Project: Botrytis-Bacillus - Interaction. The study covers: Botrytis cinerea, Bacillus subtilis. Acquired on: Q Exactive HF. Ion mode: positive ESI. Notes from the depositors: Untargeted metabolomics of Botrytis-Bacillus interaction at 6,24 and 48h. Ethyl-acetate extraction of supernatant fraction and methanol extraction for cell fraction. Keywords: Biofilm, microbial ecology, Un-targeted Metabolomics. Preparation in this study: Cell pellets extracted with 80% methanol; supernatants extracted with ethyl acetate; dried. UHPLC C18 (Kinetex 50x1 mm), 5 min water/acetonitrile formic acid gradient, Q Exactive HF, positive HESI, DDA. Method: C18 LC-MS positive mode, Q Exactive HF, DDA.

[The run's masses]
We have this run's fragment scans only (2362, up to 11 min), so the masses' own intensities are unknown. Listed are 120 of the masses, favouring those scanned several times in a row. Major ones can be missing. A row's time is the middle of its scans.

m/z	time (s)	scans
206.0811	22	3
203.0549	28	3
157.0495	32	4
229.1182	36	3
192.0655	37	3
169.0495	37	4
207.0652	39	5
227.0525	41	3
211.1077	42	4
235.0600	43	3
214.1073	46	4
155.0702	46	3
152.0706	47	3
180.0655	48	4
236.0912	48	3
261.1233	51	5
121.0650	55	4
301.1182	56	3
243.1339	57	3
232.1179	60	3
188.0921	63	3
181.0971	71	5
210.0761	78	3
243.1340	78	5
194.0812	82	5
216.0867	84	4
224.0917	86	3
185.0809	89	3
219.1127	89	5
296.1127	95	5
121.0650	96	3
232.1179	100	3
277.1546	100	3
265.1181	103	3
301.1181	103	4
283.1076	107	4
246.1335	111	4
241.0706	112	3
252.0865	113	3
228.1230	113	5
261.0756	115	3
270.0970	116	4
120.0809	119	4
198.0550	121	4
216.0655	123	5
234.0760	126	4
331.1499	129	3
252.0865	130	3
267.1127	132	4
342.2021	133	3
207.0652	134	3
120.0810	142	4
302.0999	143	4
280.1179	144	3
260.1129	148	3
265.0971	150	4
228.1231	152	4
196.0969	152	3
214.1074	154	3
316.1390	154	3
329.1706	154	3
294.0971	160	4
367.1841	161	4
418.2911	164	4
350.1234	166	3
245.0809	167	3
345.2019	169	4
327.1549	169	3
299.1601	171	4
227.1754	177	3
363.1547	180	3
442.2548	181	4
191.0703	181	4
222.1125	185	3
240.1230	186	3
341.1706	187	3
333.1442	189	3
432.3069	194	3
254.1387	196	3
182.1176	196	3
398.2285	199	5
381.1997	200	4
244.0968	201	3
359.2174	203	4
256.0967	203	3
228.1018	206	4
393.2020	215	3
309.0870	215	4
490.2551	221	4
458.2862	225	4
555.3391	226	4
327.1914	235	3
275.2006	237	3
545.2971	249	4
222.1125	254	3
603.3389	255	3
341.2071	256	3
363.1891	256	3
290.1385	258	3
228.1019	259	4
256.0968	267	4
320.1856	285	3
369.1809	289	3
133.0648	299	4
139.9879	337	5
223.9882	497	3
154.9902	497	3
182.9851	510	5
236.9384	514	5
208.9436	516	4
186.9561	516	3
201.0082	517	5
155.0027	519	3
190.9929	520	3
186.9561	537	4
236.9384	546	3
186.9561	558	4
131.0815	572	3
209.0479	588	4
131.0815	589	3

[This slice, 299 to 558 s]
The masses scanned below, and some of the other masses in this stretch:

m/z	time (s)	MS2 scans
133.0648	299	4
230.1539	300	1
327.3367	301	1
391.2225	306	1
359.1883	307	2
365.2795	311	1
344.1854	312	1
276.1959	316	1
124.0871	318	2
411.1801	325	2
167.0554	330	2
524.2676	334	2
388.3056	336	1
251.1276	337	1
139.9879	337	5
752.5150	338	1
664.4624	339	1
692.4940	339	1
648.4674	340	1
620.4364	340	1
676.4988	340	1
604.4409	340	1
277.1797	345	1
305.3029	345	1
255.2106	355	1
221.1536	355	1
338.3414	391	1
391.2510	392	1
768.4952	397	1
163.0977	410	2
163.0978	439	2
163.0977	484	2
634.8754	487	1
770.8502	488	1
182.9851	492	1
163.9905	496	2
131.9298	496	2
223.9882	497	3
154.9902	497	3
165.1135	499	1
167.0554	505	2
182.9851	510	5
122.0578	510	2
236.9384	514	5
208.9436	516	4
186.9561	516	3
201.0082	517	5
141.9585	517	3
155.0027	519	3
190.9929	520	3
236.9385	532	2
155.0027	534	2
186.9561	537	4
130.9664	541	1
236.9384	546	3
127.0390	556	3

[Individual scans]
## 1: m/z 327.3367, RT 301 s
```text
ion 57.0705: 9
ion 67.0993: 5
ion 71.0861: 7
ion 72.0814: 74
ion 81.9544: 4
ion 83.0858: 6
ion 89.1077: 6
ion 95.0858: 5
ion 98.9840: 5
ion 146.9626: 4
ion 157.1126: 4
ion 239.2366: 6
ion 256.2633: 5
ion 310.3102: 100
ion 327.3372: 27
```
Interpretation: palmitoylputrescine, C20H42N2O, [M+H]+, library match (level 2). SMILES CCCCCCCCCCCCCCCC(=O)NCCCCN The spectrum does not place double bonds or branches.
Fragment ions:
- m/z 71.0861 C5H11+
- m/z 72.0814 C4H10N+
- m/z 83.0858 C6H11+
- m/z 89.1077 C4H13N2+
- m/z 95.0858 C7H11+
- m/z 256.2633 C16H34NO+
- m/z 327.3372 precursor

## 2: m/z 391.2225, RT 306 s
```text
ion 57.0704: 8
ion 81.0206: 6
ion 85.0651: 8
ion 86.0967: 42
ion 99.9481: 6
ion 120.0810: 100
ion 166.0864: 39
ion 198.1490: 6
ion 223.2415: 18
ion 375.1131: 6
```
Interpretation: C21H31N2O5+; most likely C21H30N2O5 as [M+H]+. No structure assigned. Likely class: Carboxylic acids and derivatives.
Fragment ions:
- m/z 57.0704 C4H9+
- m/z 85.0651 C5H9O+
- m/z 86.0967 C5H12N+
- m/z 120.0810 C8H10N+
- m/z 166.0864 C9H12NO2+
- m/z 198.1490 C11H20NO2+
Ranked candidates for C21H30N2O5 [M+H]+:
- 0.09 CC(C)CC(=O)C(=O)NC(CC(C)C)C(=O)NC(Cc1ccccc1)C(=O)O (in silico)
- 0.03 CCC(C)C(=O)C(=O)NC(CC(C)C)C(=O)NC(Cc1ccccc1)C(=O)O (in silico)
- 0.88 not listed

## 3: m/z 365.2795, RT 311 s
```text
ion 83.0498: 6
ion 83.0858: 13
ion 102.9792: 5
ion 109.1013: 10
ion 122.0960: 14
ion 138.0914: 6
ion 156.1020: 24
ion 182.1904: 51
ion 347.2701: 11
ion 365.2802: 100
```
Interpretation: The ion is C21H37N2O3+.
Fragment ions:
- m/z 83.0498 C5H7O+
- m/z 83.0858 C6H11+
- m/z 109.1013 C8H13+
- m/z 122.0960 C8H12N+
- m/z 138.0914 C8H12NO+
- m/z 156.1020 C8H14NO2+
- m/z 182.1904 C12H24N+
- m/z 347.2701 C21H35N2O2+
- m/z 365.2802 precursor

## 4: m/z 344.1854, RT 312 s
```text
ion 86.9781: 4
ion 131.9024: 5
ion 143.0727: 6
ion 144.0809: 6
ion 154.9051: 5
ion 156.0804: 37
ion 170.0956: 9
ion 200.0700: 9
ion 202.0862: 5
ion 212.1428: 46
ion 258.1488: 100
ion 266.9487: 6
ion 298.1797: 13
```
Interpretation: The ion is C20H26NO4+.
Fragment ions:
- m/z 144.0809 C10H10N+
- m/z 156.0804 C11H10N+
- m/z 202.0862 C12H12NO2+
- m/z 258.1488 C16H20NO2+

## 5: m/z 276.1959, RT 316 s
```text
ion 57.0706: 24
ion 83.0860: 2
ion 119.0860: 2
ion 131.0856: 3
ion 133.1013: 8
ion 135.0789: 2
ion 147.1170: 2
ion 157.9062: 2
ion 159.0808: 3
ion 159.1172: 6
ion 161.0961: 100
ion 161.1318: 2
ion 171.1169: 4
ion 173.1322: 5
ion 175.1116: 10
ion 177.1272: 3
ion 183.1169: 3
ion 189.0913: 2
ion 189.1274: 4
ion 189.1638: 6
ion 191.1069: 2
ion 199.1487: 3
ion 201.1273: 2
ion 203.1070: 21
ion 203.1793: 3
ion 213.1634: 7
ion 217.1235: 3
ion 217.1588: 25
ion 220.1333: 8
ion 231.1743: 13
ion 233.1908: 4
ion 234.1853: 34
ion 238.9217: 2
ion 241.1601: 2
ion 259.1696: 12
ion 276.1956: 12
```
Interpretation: The ion is C17H26NO2+.
Fragment ions:
- m/z 57.0706 C4H9+
- m/z 133.1013 C10H13+
- m/z 159.1172 C12H15+
- m/z 161.0961 C11H13O+
- m/z 173.1322 C13H17+
- m/z 175.1116 C12H15O+
- m/z 189.1274 C13H17O+
- m/z 189.1638 C14H21+
- m/z 203.1070 C13H15O2+
- m/z 213.1634 C16H21+
- m/z 217.1588 C15H21O+
- m/z 220.1333 C13H18NO2+
- m/z 231.1743 C16H23O+
- m/z 233.1908 C16H25O+
- m/z 234.1853 C15H24NO+
- m/z 259.1696 C17H23O2+
- m/z 276.1956 precursor

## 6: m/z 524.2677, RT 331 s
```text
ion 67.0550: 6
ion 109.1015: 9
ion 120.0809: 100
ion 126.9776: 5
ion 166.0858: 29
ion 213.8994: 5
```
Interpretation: Fragments with one fitting formula: 120.0809 C8H10N+, 109.1015 C8H13+. No formula scored well. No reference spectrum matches.

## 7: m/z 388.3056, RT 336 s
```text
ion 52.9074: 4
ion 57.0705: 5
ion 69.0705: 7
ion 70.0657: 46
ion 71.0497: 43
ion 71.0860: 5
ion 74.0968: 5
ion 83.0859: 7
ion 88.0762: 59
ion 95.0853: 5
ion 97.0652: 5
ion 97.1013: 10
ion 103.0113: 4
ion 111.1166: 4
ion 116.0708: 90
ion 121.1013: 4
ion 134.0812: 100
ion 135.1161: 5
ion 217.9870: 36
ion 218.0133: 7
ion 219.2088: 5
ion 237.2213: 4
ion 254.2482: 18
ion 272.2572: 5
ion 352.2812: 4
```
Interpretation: Level 3: related to the [M+H]+ ion of 3-hydroxyhexadecanoyl L-2-aminoadipic acid, CCCCCCCCCCCCCC(O)CC(=O)NC(CCCC(=O)O)C(=O)O, with -CO (-27.9949 Da). That gives C21H41NO5 ([M+H]+). Treat the relationship as a lead only.
Fragment ions:
- m/z 57.0705 C4H9+
- m/z 69.0705 C5H9+
- m/z 70.0657 C4H8N+
- m/z 71.0497 C4H7O+
- m/z 71.0860 C5H11+
- m/z 83.0859 C6H11+
- m/z 88.0762 C4H10NO+
- m/z 95.0853 C7H11+
- m/z 97.0652 C6H9O+
- m/z 97.1013 C7H13+
- m/z 111.1166 C8H15+
- m/z 116.0708 C5H10NO2+
- m/z 121.1013 C9H13+
- m/z 134.0812 C5H12NO3+
- m/z 237.2213 C16H29O+
- m/z 254.2482 C16H32NO+

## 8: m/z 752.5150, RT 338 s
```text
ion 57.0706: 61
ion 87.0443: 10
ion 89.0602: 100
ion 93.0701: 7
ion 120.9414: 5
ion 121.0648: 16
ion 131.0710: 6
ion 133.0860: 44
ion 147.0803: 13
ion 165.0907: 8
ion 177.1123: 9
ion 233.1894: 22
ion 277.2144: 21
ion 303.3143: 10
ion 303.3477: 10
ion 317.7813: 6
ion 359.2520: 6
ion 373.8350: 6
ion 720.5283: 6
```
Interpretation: [M+NH4]+ of C38H70O13, probably CC(C)(C)CC(C)(C)c1ccc(OCCOCCOCCOCCOCCOCCOCCOCCOCCOCCOCCOCCO)cc1. Likely class: Benzene and substituted derivatives.
Fragment ions:
- m/z 57.0706 C4H9+
- m/z 87.0443 C4H7O2+
- m/z 89.0602 C4H9O2+
- m/z 93.0701 C7H9+
- m/z 121.0648 C8H9O+
- m/z 131.0710 C6H11O3+
- m/z 133.0860 C6H13O3+
- m/z 147.0803 C10H11O+
- m/z 165.0907 C10H13O2+
- m/z 177.1123 C8H17O4+
Ranked candidates for C38H70O13 [M+NH4]+:
- 0.74 CC(C)(C)CC(C)(C)c1ccc(OCCOCCOCCOCCOCCOCCOCCOCCOCCOCCOCCOCCO)cc1
- 0.04 CCCCCCCCc1ccc(OCCOCCOCCOCCOCCOCCOCCOCCOCCOCCOCCOCCO)cc1
- 0.22 not listed

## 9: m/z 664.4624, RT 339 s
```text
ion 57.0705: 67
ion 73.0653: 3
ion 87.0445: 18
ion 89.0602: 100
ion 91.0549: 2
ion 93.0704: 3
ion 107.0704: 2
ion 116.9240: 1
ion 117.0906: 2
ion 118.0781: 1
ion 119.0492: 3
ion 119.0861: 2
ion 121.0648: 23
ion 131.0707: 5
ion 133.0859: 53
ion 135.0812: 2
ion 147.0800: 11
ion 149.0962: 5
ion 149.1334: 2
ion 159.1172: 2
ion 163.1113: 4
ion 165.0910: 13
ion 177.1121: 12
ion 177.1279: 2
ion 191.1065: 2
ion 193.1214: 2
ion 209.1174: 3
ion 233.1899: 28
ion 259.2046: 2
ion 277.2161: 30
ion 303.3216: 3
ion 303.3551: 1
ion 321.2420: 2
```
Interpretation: C34H66NO11+; most likely C34H62O11 as [M+NH4]+. No structure assigned.
Fragment ions:
- m/z 57.0705 C4H9+
- m/z 87.0445 C4H7O2+
- m/z 89.0602 C4H9O2+
- m/z 121.0648 C8H9O+
- m/z 131.0707 C6H11O3+
- m/z 133.0859 C6H13O3+
- m/z 147.0800 C10H11O+
- m/z 149.0962 C10H13O+
- m/z 165.0910 C10H13O2+
- m/z 177.1121 C8H17O4+
- m/z 233.1899 C16H25O+
- m/z 277.2161 C18H29O2+
Ranked candidates for C34H62O11 [M+NH4]+:
- 0.48 Oxtoxynol-10, CC(C)(C)CC(C)(C)c1ccc(OCCOCCOCCOCCOCCOCCOCCOCCOCCOCCO)cc1
- 0.10 CCCCCCCCc1ccc(OCCOCCOCCOCCOCCOCCOCCOCCOCCOCCO)cc1
- 0.42 not listed

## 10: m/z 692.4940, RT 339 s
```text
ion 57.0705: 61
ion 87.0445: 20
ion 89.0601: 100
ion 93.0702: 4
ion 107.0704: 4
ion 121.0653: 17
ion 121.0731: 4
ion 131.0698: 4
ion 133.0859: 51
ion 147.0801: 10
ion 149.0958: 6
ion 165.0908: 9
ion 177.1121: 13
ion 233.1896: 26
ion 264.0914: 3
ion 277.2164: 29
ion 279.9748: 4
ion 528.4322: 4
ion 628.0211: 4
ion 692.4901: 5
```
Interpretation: Fragments with one fitting formula: 133.0859 C6H13O3+, 121.0653 C8H9O+, 89.0601 C4H9O2+, 87.0445 C4H7O2+, 57.0705 C4H9+. No formula scored well. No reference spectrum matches.

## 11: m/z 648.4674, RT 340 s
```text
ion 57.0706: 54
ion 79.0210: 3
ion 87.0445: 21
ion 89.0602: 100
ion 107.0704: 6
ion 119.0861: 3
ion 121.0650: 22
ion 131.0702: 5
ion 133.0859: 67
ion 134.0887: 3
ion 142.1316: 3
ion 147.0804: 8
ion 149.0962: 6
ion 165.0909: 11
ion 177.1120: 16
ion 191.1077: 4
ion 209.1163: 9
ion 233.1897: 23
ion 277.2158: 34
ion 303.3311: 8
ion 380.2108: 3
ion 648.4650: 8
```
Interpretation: C34H66NO10+; most likely C34H62O10 as [M+NH4]+. No structure assigned. Likely class: Benzene and substituted derivatives.
Fragment ions:
- m/z 57.0706 C4H9+
- m/z 87.0445 C4H7O2+
- m/z 107.0704 C4H11O3+
- m/z 121.0650 C8H9O+
- m/z 131.0702 C6H11O3+
- m/z 147.0804 C10H11O+
- m/z 149.0962 C10H13O+
- m/z 165.0909 C10H13O2+
- m/z 233.1897 C16H25O+
- m/z 648.4650 precursor
Ranked candidates for C34H62O10 [M+NH4]+:
- 0.19 CCOCCOCCOCCOCCOCCOCCOCCOCCOCCOc1ccc(C(C)(C)CC(C)(C)C)cc1 (in silico)
- 0.81 not listed

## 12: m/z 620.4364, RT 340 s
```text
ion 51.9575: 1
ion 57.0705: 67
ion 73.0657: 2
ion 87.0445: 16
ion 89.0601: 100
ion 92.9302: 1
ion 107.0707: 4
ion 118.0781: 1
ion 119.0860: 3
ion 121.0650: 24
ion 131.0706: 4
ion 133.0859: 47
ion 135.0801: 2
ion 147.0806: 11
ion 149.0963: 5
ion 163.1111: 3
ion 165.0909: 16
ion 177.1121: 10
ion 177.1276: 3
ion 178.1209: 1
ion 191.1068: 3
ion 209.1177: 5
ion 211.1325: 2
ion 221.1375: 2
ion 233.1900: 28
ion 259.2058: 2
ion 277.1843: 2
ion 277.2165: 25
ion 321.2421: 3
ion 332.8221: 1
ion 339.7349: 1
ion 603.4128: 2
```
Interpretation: C32H62NO10+; most likely C32H58O10 as [M+NH4]+. No structure assigned.
Fragment ions:
- m/z 57.0705 C4H9+
- m/z 87.0445 C4H7O2+
- m/z 89.0601 C4H9O2+
- m/z 121.0650 C8H9O+
- m/z 133.0859 C6H13O3+
- m/z 147.0806 C10H11O+
- m/z 149.0963 C10H13O+
- m/z 165.0909 C10H13O2+
- m/z 177.1121 C8H17O4+
- m/z 209.1177 C12H17O3+
- m/z 233.1900 C16H25O+
- m/z 277.2165 C18H29O2+
Ranked candidates for C32H58O10 [M+NH4]+:
- 0.48 Igepal CA, CC(C)(C)CC(C)(C)c1ccc(OCCOCCOCCOCCOCCOCCOCCOCCOCCO)cc1
- 0.10 CCCCCCCCc1ccc(OCCOCCOCCOCCOCCOCCOCCOCCOCCO)cc1
- 0.42 not listed

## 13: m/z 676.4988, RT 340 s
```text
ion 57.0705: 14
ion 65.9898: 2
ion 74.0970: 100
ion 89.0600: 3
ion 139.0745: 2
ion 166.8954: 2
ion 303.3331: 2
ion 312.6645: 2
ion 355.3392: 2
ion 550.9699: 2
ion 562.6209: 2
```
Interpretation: Fragments with one fitting formula: 74.0970 C4H12N+, 57.0705 C4H9+. Tentative formulas, best first: C36H70NO10+ 0.39. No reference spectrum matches.

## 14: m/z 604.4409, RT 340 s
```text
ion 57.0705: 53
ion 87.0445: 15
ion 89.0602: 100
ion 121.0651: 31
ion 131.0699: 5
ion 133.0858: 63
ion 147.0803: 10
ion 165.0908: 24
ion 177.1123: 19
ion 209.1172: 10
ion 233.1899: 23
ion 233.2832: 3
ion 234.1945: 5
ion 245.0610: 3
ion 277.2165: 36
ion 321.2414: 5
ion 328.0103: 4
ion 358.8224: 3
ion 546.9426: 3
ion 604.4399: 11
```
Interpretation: C32H62NO9+; most likely C32H58O9 as [M+NH4]+. No structure assigned.
Fragment ions:
- m/z 57.0705 C4H9+
- m/z 87.0445 C4H7O2+
- m/z 121.0651 C8H9O+
- m/z 131.0699 C6H11O3+
- m/z 147.0803 C10H11O+
- m/z 165.0908 C10H13O2+
- m/z 209.1172 C12H17O3+
- m/z 233.1899 C16H25O+
- m/z 277.2165 C18H29O2+
- m/z 604.4399 precursor
Ranked candidates for C32H58O9 [M+NH4]+:
- 0.18 CCOCCOCCOCCOCCOCCOCCOCCOCCOc1ccc(C(C)(C)CC(C)(C)C)cc1 (in silico)
- 0.82 not listed

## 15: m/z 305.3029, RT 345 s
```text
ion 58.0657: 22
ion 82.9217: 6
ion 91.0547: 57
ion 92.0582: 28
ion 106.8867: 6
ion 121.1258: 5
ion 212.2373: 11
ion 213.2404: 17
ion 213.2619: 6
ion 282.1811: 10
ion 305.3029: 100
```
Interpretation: The ion is C21H38N+. What was isolated is the M+1 isotope of that ion.

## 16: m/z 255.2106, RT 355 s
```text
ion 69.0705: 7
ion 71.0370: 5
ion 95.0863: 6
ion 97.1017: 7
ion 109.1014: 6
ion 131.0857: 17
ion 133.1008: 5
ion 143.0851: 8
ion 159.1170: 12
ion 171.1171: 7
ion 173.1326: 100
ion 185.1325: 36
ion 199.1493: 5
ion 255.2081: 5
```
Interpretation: The ion is C19H27+.
Fragment ions:
- m/z 69.0705 C5H9+
- m/z 95.0863 C7H11+
- m/z 97.1017 C7H13+
- m/z 109.1014 C8H13+
- m/z 131.0857 C10H11+
- m/z 133.1008 C10H13+
- m/z 143.0851 C11H11+
- m/z 159.1170 C12H15+
- m/z 171.1171 C13H15+
- m/z 173.1326 C13H17+
- m/z 185.1325 C14H17+
- m/z 199.1493 C15H19+
Ranked candidates:
- 0.38 18-Norabieta-8,11,13-trien-4-ol, CC(C)c1ccc2c(c1)CCC1C(C)(O)CCCC21C as [M+H-H2O]+
- 0.17 C=C1CCCC2(C)c3ccc(C(C)C)cc3CCC12 as [M+H]+
- 0.04 CC1=CCC2(C)c3ccc(C(C)C)cc3CCC2C1 as [M+H]+
- 0.41 not listed

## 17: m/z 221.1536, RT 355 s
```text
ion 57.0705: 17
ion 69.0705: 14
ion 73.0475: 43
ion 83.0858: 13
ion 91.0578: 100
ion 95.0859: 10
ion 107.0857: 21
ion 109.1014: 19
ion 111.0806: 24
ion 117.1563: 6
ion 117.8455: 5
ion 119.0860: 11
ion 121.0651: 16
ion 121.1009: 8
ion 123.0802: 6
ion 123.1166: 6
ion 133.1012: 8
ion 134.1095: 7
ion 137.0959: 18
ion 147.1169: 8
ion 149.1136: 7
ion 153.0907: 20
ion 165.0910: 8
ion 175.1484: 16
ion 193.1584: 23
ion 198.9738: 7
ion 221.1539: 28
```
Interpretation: The ion is C14H21O2+.
Fragment ions:
- m/z 57.0705 C4H9+
- m/z 69.0705 C5H9+
- m/z 83.0858 C6H11+
- m/z 95.0859 C7H11+
- m/z 107.0857 C8H11+
- m/z 109.1014 C8H13+
- m/z 111.0806 C7H11O+
- m/z 119.0860 C9H11+
- m/z 121.0651 C8H9O+
- m/z 121.1009 C9H13+
- m/z 123.0802 C8H11O+
- m/z 123.1166 C9H15+
- m/z 133.1012 C10H13+
- m/z 137.0959 C9H13O+
- m/z 147.1169 C11H15+
- m/z 153.0907 C9H13O2+
- m/z 165.0910 C10H13O2+
- m/z 175.1484 C13H19+
- m/z 193.1584 C13H21O+
- m/z 221.1539 precursor

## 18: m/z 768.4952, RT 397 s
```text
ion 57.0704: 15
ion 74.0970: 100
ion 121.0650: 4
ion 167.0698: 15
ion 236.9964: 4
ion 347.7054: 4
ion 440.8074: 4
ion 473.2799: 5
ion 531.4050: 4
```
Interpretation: Fragments with one fitting formula: 74.0970 C4H12N+, 57.0704 C4H9+. No formula scored well. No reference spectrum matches.

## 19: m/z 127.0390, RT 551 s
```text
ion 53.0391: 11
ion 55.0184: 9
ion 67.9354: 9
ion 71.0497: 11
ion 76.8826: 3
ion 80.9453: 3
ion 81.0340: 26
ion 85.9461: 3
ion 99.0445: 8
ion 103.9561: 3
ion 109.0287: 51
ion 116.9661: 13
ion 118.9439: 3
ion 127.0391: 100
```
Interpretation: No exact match. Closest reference: patulin, O=C1C=C2C(=CCOC2O)O1 ([M+H]+ 155.0339), shifted by -27.9949 (-CO). Formula C6H6O3, [M+H]+. The link is tentative.
Fragment ions:
- m/z 53.0391 C4H5+
- m/z 55.0184 C3H3O+
- m/z 71.0497 C4H7O+
- m/z 81.0340 C5H5O+
- m/z 99.0445 C5H7O2+
- m/z 109.0287 C6H5O2+
- m/z 127.0391 precursor

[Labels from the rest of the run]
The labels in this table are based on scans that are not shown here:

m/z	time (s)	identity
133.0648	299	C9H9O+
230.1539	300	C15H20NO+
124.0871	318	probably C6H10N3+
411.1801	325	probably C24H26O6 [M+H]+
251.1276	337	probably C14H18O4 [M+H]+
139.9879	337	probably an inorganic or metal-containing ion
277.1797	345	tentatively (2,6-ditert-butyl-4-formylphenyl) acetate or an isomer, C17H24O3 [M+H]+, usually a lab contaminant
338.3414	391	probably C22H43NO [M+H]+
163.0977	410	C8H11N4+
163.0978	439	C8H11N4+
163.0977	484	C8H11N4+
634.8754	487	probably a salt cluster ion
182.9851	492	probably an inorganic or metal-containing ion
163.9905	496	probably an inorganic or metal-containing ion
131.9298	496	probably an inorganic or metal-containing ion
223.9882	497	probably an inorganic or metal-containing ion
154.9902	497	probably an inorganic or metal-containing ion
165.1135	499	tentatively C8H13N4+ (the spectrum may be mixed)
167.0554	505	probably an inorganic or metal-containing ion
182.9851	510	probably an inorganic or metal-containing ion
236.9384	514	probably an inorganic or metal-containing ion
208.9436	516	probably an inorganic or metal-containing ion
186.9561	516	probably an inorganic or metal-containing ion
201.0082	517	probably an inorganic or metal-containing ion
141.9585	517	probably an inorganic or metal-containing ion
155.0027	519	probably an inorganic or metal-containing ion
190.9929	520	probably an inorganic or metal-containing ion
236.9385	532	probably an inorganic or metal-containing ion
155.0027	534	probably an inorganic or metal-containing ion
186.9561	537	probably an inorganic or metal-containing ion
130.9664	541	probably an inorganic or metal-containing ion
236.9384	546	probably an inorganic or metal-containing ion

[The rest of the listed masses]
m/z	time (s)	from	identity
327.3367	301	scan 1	putatively palmitoylputrescine or an isomer, C20H42N2O [M+H]+
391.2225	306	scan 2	probably C21H30N2O5 [M+H]+
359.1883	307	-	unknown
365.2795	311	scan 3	C21H37N2O3+
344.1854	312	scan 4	C20H26NO4+
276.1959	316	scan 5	C17H26NO2+
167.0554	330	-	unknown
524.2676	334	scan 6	unknown
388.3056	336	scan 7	probably C21H41NO5 [M+H]+
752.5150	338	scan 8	likely CC(C)(C)CC(C)(C)c1ccc(OCCOCCOCCOCCOCCOCCOCCOCCOCCOCCOCCOCCO)cc1, C38H70O13 [M+NH4]+, usually a lab contaminant
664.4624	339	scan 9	probably C34H62O11 [M+NH4]+, in a PEG-type series, so probably a contaminant
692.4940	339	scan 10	unknown
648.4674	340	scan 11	probably C34H62O10 [M+NH4]+
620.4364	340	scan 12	probably C32H58O10 [M+NH4]+, in a PEG-type series, so probably a contaminant
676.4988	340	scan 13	unknown
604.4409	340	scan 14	probably C32H58O9 [M+NH4]+
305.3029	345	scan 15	perhaps an isotope peak of C21H38N+
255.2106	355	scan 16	C19H27+
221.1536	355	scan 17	C14H21O2+
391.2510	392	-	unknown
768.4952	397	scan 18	unknown
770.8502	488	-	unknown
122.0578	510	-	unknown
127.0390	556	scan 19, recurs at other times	probably C6H6O3 [M+H]+ (perhaps background, or a peak's tail)